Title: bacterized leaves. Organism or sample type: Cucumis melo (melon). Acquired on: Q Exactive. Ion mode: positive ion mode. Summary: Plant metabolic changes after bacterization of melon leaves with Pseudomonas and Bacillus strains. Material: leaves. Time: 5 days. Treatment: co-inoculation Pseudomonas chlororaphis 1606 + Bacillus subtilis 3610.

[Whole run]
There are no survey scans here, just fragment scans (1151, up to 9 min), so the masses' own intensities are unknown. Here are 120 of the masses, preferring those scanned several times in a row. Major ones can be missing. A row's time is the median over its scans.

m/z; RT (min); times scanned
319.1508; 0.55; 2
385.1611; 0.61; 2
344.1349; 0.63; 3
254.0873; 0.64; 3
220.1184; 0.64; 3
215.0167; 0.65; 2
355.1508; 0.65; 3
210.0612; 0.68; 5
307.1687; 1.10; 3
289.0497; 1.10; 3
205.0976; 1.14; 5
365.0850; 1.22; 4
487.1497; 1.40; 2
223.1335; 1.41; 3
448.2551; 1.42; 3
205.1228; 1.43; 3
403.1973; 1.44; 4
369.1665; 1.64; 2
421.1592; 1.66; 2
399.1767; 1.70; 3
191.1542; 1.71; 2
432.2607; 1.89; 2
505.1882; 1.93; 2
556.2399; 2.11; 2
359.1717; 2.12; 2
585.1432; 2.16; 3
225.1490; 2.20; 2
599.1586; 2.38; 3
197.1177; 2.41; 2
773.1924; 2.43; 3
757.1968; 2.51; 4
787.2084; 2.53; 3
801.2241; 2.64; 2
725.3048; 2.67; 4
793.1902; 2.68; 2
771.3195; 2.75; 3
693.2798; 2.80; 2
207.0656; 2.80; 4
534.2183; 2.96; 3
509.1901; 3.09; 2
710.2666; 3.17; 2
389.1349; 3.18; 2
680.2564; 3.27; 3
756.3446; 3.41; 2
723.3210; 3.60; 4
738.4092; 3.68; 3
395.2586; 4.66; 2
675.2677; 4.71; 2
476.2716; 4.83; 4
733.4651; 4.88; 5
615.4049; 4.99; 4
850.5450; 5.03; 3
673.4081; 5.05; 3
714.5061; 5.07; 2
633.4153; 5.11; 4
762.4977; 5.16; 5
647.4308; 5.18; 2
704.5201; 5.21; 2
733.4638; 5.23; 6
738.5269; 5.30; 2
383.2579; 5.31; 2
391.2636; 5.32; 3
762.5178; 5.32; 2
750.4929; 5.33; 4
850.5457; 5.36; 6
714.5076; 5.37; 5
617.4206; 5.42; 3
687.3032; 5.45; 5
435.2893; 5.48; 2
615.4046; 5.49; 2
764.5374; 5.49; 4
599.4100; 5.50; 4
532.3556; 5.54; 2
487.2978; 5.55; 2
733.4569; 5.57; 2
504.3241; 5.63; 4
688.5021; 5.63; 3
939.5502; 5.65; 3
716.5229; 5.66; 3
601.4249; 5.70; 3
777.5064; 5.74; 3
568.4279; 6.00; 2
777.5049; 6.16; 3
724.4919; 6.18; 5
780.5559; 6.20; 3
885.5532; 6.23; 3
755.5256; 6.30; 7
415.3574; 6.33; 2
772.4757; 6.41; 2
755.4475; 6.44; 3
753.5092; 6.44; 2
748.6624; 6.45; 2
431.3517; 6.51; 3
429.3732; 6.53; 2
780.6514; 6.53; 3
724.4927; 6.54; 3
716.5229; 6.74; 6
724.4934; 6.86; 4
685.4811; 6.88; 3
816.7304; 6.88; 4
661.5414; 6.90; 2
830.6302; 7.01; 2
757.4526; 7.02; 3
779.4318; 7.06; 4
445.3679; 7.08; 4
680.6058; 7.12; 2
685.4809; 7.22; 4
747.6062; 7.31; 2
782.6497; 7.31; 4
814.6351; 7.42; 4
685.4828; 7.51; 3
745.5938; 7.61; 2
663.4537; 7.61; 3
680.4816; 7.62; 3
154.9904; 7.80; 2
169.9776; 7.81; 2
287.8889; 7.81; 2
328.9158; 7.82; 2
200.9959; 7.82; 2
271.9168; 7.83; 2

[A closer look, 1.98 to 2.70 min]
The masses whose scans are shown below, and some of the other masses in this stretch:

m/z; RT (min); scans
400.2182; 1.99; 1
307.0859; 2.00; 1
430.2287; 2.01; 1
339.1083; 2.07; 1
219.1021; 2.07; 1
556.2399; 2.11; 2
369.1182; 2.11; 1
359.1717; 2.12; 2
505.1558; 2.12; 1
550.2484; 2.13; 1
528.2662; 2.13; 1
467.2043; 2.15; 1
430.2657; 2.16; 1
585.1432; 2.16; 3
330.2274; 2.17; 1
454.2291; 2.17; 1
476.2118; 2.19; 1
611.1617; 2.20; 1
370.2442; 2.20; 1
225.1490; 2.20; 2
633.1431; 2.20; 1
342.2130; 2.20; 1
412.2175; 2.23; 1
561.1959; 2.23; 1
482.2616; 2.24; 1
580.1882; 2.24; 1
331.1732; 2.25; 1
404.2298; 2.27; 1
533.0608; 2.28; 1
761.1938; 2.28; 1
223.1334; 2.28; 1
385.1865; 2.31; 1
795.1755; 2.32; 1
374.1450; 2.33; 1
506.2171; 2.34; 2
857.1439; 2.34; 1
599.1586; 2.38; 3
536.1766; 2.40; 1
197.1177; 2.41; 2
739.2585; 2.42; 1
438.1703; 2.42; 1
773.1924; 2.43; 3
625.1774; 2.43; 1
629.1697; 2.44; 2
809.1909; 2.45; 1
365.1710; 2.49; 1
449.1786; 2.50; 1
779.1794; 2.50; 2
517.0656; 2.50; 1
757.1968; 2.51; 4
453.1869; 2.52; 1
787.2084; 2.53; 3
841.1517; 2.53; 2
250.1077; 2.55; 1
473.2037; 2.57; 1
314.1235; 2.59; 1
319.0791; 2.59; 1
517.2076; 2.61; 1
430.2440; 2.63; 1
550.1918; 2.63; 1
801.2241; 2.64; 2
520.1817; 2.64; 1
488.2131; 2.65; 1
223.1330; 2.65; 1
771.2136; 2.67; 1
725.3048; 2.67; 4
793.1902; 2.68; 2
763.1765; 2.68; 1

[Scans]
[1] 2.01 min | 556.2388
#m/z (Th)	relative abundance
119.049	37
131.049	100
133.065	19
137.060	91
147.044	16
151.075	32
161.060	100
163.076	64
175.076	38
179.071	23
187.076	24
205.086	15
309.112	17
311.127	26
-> [M+NH4]+ of C26H34O12; a weak lead is COc1cc(C(OC2OC(CO)C(O)C(O)C2O)C(CO)Oc2ccc(C=CCO)cc2OC)ccc1O or something close to it.
Peaks: 205.086 C12H13O3+; 187.076 C12H11O2+; 179.071 C10H11O3+; 175.076 C11H11O2+; 163.076 C10H11O2+; 161.060 C10H9O2+; 151.075 C9H11O2+; 147.044 C9H7O2+; 137.060 C8H9O2+; 133.065 C9H9O+; 131.049 C9H7O+; 119.049 C8H7O+

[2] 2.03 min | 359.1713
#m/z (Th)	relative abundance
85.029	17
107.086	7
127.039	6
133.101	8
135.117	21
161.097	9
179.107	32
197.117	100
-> [M+H]+ of C17H26O8; a weak lead is CC1(C)CC(OC2OC(CO)C(O)C(O)C2O)CC2(C)OC(=O)C=C12 or something close to it. Likely class: Organooxygen compounds.
Peaks: 197.117 C11H17O3+; 179.107 C11H15O2+; 161.097 C11H13O+; 135.117 C10H15+; 133.101 C10H13+; 127.039 C6H7O3+; 107.086 C8H11+; 85.029 C4H5O2+

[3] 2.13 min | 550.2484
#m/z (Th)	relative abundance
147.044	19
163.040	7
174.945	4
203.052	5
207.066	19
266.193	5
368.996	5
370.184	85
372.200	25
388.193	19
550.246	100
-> Ion C22H41NNaO13+, likely [M+Na]+ of C22H41NO13; structure open. A better scan would help confirm this.
Peaks: 550.246 precursor; 372.200 C16H31NNaO7+; 370.184 C16H29NNaO7+; 207.066 C11H11O4+; 203.052 C6H12NaO6+; 163.040 C9H7O3+; 147.044 C9H7O2+

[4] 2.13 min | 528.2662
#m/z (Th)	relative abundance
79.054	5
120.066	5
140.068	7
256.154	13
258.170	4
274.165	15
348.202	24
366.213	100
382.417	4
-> Appears at about the same time as scan 3, and together they fit one molecule, C22H41NO13, as [M+Na]+ there and [M+H]+ here. So this ion is probably C22H42NO13+.
Peaks: 366.213 C16H32NO8+; 348.202 C16H30NO7+; 274.165 C13H24NO5+; 258.170 C13H24NO4+; 256.154 C13H22NO4+; 120.066 C4H10NO3+; 79.054 C6H7+

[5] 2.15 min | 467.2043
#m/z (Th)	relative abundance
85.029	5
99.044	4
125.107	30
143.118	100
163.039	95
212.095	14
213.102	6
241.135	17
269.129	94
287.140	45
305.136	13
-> Mass differences fit C6H12O6 to 287.140. Fragments with one fitting formula: 143.118 C7H15N2O+, 125.107 C7H13N2+. Candidate ion formulas, none certain: C23H27N6O5+ 0.35; C23H35N2O4S2+ 0.12; C22H31N2O9+ 0.10. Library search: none.

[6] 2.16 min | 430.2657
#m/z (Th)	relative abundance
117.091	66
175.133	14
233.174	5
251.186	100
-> Ion C18H40NO10+, likely [M+NH4]+ of C18H36O10; structure open. Likely class: Organooxygen compounds.
Peaks: 251.186 C12H27O5+; 233.174 C12H25O4+; 175.133 C9H19O3+; 117.091 C6H13O2+

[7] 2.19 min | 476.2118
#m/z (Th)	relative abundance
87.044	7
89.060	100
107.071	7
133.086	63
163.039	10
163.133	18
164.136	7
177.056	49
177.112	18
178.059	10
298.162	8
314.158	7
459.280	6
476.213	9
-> Ion C19H35NNaO11+, likely [M+Na]+ of C19H35NO11; structure open. A better scan would help confirm this.
Peaks: 476.213 precursor; 314.158 C13H25NNaO6+; 298.162 C13H25NNaO5+; 177.112 C8H17O4+; 177.056 C10H9O3+; 163.133 C8H19O3+; 163.039 C9H7O3+; 133.086 C6H13O3+; 107.071 C4H11O3+; 89.060 C4H9O2+; 87.044 C4H7O2+

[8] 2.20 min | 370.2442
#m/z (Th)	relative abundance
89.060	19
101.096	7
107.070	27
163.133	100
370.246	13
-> Candidate ion formulas, none certain: C16H36NO8+ 0.83. If right, neutral C16H32O8, [M+NH4]+. Under C16H36NO8+: assigned product ions: 163.133 C8H19O3+, 107.070 C4H11O3+, 101.096 C6H13O+, 89.060 C4H9O2+. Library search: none.

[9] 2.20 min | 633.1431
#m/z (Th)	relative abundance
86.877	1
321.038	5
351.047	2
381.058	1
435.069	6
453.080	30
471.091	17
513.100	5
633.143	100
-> [M+Na]+ of C27H30O16; a weak lead is Lutonarin, O=c1cc(-c2ccc(O)c(O)c2)oc2cc(OC3OC(CO)C(O)C(O)C3O)c(C3OC(CO)C(O)C(O)C3O)c(O)c12 or something close to it. Likely class: Flavonoids.
Peaks: 633.143 precursor; 513.100 C23H22NaO12+; 471.091 C21H20NaO11+; 453.080 C21H18NaO10+; 435.069 C21H16NaO9+; 381.058 C18H14NaO8+; 351.047 C17H12NaO7+; 321.038 C16H10NaO6+
Structure candidates for C27H30O16 [M+Na]+, most likely first: Lutonarin, O=c1cc(-c2ccc(O)c(O)c2)oc2cc(OC3OC(CO)C(O)C(O)C3O)c(C3OC(CO)C(O)C(O)C3O)c(O)c12: 20%; Meloside L, O=c1cc(-c2ccc(O)c(O)c2)oc2cc(O)c(C3OC(CO)C(O)C(O)C3OC3OC(CO)C(O)C(O)C3O)c(O)c12: 6%; 2''-O-Galactopyranosylorientin, O=c1cc(-c2ccc(O)c(O)c2)oc2c(C3OC(CO)C(O)C(O)C3OC3OC(CO)C(O)C(O)C3O)c(O)cc(O)c12: 4%; something else: 70%

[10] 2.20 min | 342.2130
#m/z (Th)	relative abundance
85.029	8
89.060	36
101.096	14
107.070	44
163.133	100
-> Likely CCCCOCCOCCOC1OC(CO)C(O)C(O)C1O or a close isomer (C14H28O8, [M+NH4]+). Likely class: Organooxygen compounds.
Peaks: 163.133 C8H19O3+; 107.070 C4H11O3+; 101.096 C6H13O+; 89.060 C4H9O2+; 85.029 C4H5O2+

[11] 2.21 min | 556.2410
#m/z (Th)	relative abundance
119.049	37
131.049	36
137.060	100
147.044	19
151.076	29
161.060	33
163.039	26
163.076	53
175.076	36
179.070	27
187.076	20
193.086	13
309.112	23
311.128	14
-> [M+NH4]+ of C26H34O12; a weak lead is COc1cc(C(OC2OC(CO)C(O)C(O)C2O)C(CO)Oc2ccc(C=CCO)cc2OC)ccc1O or something close to it.
Peaks: 193.086 C11H13O3+; 187.076 C12H11O2+; 179.070 C10H11O3+; 175.076 C11H11O2+; 163.076 C10H11O2+; 163.039 C9H7O3+; 161.060 C10H9O2+; 151.076 C9H11O2+; 147.044 C9H7O2+; 137.060 C8H9O2+; 131.049 C9H7O+; 119.049 C8H7O+

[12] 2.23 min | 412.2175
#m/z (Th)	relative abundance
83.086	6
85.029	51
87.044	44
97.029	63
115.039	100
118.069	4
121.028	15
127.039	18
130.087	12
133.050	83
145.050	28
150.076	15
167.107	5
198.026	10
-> [M+NH4]+ of C17H30O10; a weak lead is CC(C)=CCCOC1OC(COC2OCC(O)(CO)C2O)C(O)C(O)C1O or something close to it. Likely class: Fatty Acyls.
Peaks: 167.107 C10H15O2+; 150.076 C5H12NO4+; 145.050 C6H9O4+; 133.050 C5H9O4+; 127.039 C6H7O3+; 121.028 C7H5O2+; 115.039 C5H7O3+; 97.029 C5H5O2+; 87.044 C4H7O2+; 85.029 C4H5O2+; 83.086 C6H11+

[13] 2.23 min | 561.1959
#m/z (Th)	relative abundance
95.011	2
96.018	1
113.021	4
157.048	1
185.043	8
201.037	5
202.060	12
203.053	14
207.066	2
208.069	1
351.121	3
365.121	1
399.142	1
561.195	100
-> [M+Na]+ of C26H34O12; a weak lead is COc1cc(C(OC2OC(CO)C(O)C(O)C2O)C(CO)Oc2ccc(C=CCO)cc2OC)ccc1O or something close to it. Likely class: Organooxygen compounds.
Peaks: 561.195 precursor; 399.142 C20H24NaO7+; 365.121 C16H22NaO8+; 351.121 C19H20NaO5+; 207.066 C11H11O4+; 203.053 C6H12NaO6+; 202.060 C10H11NaO3+•; 201.037 C6H10NaO6+; 185.043 C6H10NaO5+; 157.048 C5H10NaO4+; 113.021 C3H6NaO3+; 95.011 C3H4NaO2+
Structure candidates for C26H34O12 [M+Na]+, most likely first: COc1cc(C(OC2OC(CO)C(O)C(O)C2O)C(CO)Oc2ccc(C=CCO)cc2OC)ccc1O: 23%; COc1ccc(C(OC2OC(CO)C(O)C(O)C2O)C(CO)Oc2ccc(C=CCO)cc2OC)cc1O: 10%; Citrusin A, COc1cc(C=CCO)ccc1OC(CO)C(O)c1ccc(OC2OC(CO)C(O)C(O)C2O)c(OC)c1: 6%; COc1cc(C(O)C(COC2OC(CO)C(O)C(O)C2O)Oc2ccc(C=CCO)cc2OC)ccc1O: 5%; something else: 56%

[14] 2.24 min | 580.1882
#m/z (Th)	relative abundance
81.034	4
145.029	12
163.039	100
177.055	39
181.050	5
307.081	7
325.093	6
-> Ion C23H34NO16+, likely [M+NH4]+ of C23H30O16; structure open. Another ion of the same compound would help confirm this.
Peaks: 325.093 C15H17O8+; 307.081 C15H15O7+; 181.050 C9H9O4+; 177.055 C10H9O3+; 163.039 C9H7O3+; 145.029 C9H5O2+; 81.034 C5H5O+

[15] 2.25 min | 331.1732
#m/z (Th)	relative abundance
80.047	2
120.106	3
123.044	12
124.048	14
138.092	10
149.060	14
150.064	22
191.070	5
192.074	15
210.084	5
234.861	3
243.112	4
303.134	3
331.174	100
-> Ion formula probably C14H28NaO7+. Another ion of the same compound would help confirm this.

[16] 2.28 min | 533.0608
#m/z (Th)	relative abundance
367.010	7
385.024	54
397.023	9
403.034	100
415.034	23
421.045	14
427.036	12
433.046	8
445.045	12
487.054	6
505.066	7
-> Candidate ion formulas, none certain: C20H23O13P2+ 0.10. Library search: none.

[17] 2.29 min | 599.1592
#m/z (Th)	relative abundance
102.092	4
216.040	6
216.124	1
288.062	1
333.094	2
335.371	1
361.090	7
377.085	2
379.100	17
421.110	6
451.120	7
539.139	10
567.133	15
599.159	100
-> Ion C24H32NaO16+, likely [M+Na]+ of C24H32O16; structure open.
Peaks: 599.159 precursor; 567.133 C23H28NaO15+; 451.120 C19H24NaO11+; 421.110 C18H22NaO10+; 379.100 C16H20NaO9+; 377.085 C16H18NaO9+; 361.090 C16H18NaO8+; 333.094 C15H18NaO7+; 216.040 C10H9NaO4+•

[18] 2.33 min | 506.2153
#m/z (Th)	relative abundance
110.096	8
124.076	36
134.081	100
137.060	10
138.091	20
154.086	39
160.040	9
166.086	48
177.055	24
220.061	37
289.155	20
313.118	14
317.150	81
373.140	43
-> Fragments with one fitting formula: 154.086 C8H12NO2+, 138.091 C8H12NO+, 137.060 C8H9O2+, 134.081 C5H12NO3+, 124.076 C7H10NO+, 110.096 C7H12N+. No formula scored well. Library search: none.

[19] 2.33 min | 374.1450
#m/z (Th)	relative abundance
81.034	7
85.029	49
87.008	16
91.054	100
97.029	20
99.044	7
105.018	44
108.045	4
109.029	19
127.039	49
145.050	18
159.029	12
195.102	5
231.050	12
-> [M+NH4]+ of C16H20O9; a weak lead is O=C(O)CC(=O)OCC1OC(OCc2ccccc2)C(O)C(O)C1O or something close to it. Likely class: Organooxygen compounds.
Peaks: 231.050 C9H11O7+; 195.102 C11H15O3+; 159.029 C6H7O5+; 145.050 C6H9O4+; 127.039 C6H7O3+; 109.029 C6H5O2+; 105.018 C3H5O4+; 99.044 C5H7O2+; 97.029 C5H5O2+; 91.054 C7H7+; 87.008 C3H3O3+; 85.029 C4H5O2+; 81.034 C5H5O+

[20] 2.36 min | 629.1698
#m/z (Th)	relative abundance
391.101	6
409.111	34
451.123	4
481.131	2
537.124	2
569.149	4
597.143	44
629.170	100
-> Ion C25H34NaO17+, likely [M+Na]+ of C25H34O17; structure open.
Peaks: 629.170 precursor; 597.143 C24H30NaO16+; 569.149 C23H30NaO15+; 481.131 C20H26NaO12+; 409.111 C17H22NaO10+; 391.101 C17H20NaO9+

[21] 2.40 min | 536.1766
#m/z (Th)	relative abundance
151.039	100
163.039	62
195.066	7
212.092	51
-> Ion formula C25H30NO12+; adduct and structure open.
Peaks: 212.092 C10H14NO4+; 195.066 C10H11O4+; 163.039 C9H7O3+; 151.039 C8H7O3+

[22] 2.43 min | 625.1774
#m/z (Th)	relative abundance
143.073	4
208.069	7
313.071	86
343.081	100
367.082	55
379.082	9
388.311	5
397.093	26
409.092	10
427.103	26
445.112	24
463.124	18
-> Ion formula C28H33O16+; adduct and structure open. Likely class: Flavonoids.
Peaks: 463.124 C22H23O11+; 445.112 C22H21O10+; 427.103 C22H19O9+; 397.093 C21H17O8+; 367.082 C20H15O7+; 343.081 C18H15O7+; 313.071 C17H13O6+

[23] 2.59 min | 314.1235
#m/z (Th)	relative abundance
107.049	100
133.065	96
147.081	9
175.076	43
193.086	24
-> Ion formula C14H20NO7+; adduct and structure open.
Peaks: 193.086 C11H13O3+; 175.076 C11H11O2+; 147.081 C10H11O+; 133.065 C9H9O+; 107.049 C7H7O+

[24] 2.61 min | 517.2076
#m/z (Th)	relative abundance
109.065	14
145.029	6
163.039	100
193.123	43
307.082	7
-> Ion formula C27H33O10+; adduct and structure open.
Peaks: 307.082 C15H15O7+; 193.123 C12H17O2+; 163.039 C9H7O3+; 145.029 C9H5O2+; 109.065 C7H9O+

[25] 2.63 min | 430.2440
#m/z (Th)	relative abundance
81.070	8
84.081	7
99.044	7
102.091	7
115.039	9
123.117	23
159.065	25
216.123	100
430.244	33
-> Ion formula C21H36NO8+; adduct and structure open. Likely class: Carboxylic acids and derivatives.
Peaks: 430.244 precursor; 216.123 C10H18NO4+; 159.065 C7H11O4+; 123.117 C9H15+; 115.039 C5H7O3+; 102.091 C5H12NO+; 99.044 C5H7O2+; 84.081 C5H10N+; 81.070 C6H9+

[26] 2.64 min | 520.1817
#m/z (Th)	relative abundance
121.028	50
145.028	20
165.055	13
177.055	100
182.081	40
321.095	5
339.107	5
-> Ion formula C25H30NO11+; adduct and structure open. Likely class: Cinnamic acids and derivatives.
Peaks: 339.107 C16H19O8+; 182.081 C9H12NO3+; 177.055 C10H9O3+; 165.055 C9H9O3+; 145.028 C9H5O2+; 121.028 C7H5O2+

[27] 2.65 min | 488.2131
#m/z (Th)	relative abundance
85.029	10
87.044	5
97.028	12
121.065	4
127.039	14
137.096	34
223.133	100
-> Ion C22H34NO11+, likely [M+NH4]+ of C22H30O11; structure open.
Peaks: 223.133 C13H19O3+; 137.096 C9H13O+; 127.039 C6H7O3+; 121.065 C8H9O+; 97.028 C5H5O2+; 87.044 C4H7O2+; 85.029 C4H5O2+

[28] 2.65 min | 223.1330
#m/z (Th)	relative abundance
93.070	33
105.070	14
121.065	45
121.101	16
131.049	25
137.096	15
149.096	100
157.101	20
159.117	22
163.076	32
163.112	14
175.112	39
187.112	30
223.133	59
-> Ion formula C13H19O3+; adduct and structure open.
Peaks: 223.133 precursor; 187.112 C13H15O+; 175.112 C12H15O+; 163.112 C11H15O+; 163.076 C10H11O2+; 159.117 C12H15+; 157.101 C12H13+; 149.096 C10H13O+; 137.096 C9H13O+; 121.101 C9H13+; 121.065 C8H9O+; 105.070 C8H9+; 93.070 C7H9+

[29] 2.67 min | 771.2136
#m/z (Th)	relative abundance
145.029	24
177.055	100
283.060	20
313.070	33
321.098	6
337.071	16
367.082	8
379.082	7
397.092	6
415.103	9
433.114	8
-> Ion formula C37H39O18+; adduct and structure open. Likely class: Flavonoids.
Peaks: 433.114 C21H21O10+; 415.103 C21H19O9+; 397.092 C21H17O8+; 379.082 C21H15O7+; 367.082 C20H15O7+; 337.071 C19H13O6+; 321.098 C16H17O7+; 313.070 C17H13O6+; 283.060 C16H11O5+; 177.055 C10H9O3+; 145.029 C9H5O2+

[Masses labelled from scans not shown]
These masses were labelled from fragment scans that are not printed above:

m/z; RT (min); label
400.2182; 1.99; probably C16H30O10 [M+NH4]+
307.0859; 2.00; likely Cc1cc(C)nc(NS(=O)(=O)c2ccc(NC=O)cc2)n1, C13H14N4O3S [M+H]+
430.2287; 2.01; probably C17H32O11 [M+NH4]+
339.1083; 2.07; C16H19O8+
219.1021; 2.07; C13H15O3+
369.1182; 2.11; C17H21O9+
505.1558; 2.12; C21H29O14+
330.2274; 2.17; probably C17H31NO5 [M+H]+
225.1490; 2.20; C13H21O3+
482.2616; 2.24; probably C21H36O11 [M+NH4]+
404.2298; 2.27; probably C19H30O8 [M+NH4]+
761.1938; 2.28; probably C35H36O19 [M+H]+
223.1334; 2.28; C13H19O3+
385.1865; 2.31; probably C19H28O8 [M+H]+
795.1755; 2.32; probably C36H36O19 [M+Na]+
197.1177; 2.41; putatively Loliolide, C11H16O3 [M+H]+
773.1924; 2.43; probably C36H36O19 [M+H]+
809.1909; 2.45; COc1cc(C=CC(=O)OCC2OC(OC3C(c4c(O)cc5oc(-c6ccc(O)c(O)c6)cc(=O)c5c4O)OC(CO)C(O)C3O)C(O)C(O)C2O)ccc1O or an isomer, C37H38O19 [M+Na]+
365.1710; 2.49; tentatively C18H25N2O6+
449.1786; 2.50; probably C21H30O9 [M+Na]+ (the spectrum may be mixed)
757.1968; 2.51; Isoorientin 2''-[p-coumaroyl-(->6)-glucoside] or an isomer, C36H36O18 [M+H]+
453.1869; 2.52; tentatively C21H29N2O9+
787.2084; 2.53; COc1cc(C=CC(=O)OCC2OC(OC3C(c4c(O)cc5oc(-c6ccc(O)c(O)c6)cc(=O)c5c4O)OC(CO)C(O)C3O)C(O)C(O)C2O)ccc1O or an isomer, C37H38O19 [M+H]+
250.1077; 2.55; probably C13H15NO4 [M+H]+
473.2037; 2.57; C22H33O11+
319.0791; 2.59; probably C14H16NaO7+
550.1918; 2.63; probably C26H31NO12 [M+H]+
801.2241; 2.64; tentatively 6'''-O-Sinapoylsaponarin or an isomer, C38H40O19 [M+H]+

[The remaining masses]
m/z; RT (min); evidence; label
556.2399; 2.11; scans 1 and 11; tentatively COc1cc(C(OC2OC(CO)C(O)C(O)C2O)C(CO)Oc2ccc(C=CCO)cc2OC)ccc1O or an isomer, C26H34O12 [M+NH4]+
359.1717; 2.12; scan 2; tentatively CC1(C)CC(OC2OC(CO)C(O)C(O)C2O)CC2(C)OC(=O)C=C12 or an isomer, C17H26O8 [M+H]+
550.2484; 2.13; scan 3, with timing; probably [M+Na]+ of the molecule that gives 528.2662 (C22H41NO13)
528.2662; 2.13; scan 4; probably C22H41NO13 [M+H]+
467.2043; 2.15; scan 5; not assigned
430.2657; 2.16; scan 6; probably C18H36O10 [M+NH4]+
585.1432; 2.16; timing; probably [M+Na]+ of the molecule that gives 580.1882 (C23H30O16)
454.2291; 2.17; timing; probably [M+H]+ of the molecule that gives 476.2118 (C19H35NO11)
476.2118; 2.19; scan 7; probably C19H35NO11 [M+Na]+
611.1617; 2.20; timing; probably [M+H]+ of the molecule that gives 633.1431 (tentatively Lutonarin or an isomer)
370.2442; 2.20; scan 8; not assigned
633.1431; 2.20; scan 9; tentatively Lutonarin or an isomer, C27H30O16 [M+Na]+
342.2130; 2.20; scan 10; likely CCCCOCCOCCOC1OC(CO)C(O)C(O)C1O or an isomer, C14H28O8 [M+NH4]+, usually a lab contaminant
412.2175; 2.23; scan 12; tentatively CC(C)=CCCOC1OC(COC2OCC(O)(CO)C2O)C(O)C(O)C1O or an isomer, C17H30O10 [M+NH4]+
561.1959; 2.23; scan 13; tentatively COc1cc(C(OC2OC(CO)C(O)C(O)C2O)C(CO)Oc2ccc(C=CCO)cc2OC)ccc1O or an isomer, C26H34O12 [M+Na]+
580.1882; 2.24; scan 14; probably C23H30O16 [M+NH4]+
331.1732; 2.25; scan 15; tentatively C14H28NaO7+
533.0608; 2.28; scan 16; not assigned
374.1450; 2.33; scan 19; tentatively O=C(O)CC(=O)OCC1OC(OCc2ccccc2)C(O)C(O)C1O or an isomer, C16H20O9 [M+NH4]+
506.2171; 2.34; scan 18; not assigned
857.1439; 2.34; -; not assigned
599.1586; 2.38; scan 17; probably C24H32O16 [M+Na]+
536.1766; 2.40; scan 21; C25H30NO12+
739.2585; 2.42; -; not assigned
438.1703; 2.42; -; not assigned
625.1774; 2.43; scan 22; C28H33O16+
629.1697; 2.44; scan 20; probably C25H34O17 [M+Na]+
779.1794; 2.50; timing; probably [M+Na]+ of the molecule that gives 757.1968 (C36H36O18)
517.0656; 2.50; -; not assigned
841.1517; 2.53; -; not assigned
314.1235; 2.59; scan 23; C14H20NO7+
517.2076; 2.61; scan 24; C27H33O10+
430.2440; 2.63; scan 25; C21H36NO8+
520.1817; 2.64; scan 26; C25H30NO11+
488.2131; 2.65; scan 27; probably C22H30O11 [M+NH4]+
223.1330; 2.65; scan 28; C13H19O3+
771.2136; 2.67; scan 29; C37H39O18+
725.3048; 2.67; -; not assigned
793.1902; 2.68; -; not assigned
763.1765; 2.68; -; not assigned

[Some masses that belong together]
- At 2.13 min, 2 masses probably come from one molecule, C22H41NO13: 528.2662 [M+H]+ and 550.2484 [M+Na]+.
- At 2.19 min, 2 masses probably come from one molecule, C19H35NO11: 476.2118 [M+Na]+ and 454.2291 [M+H]+.
- At 2.20 min, 2 masses probably come from one molecule, tentatively Lutonarin or an isomer (C27H30O16): 633.1431 [M+Na]+ and 611.1617 [M+H]+.
- At 2.24 min, 2 masses probably come from one molecule, C23H30O16: 580.1882 [M+NH4]+ and 585.1432 [M+Na]+.
- At 2.51 min, 2 masses probably come from one molecule, Isoorientin 2''-[p-coumaroyl-(->6)-glucoside] or an isomer (C36H36O18): 757.1968 [M+H]+ and 779.1794 [M+Na]+.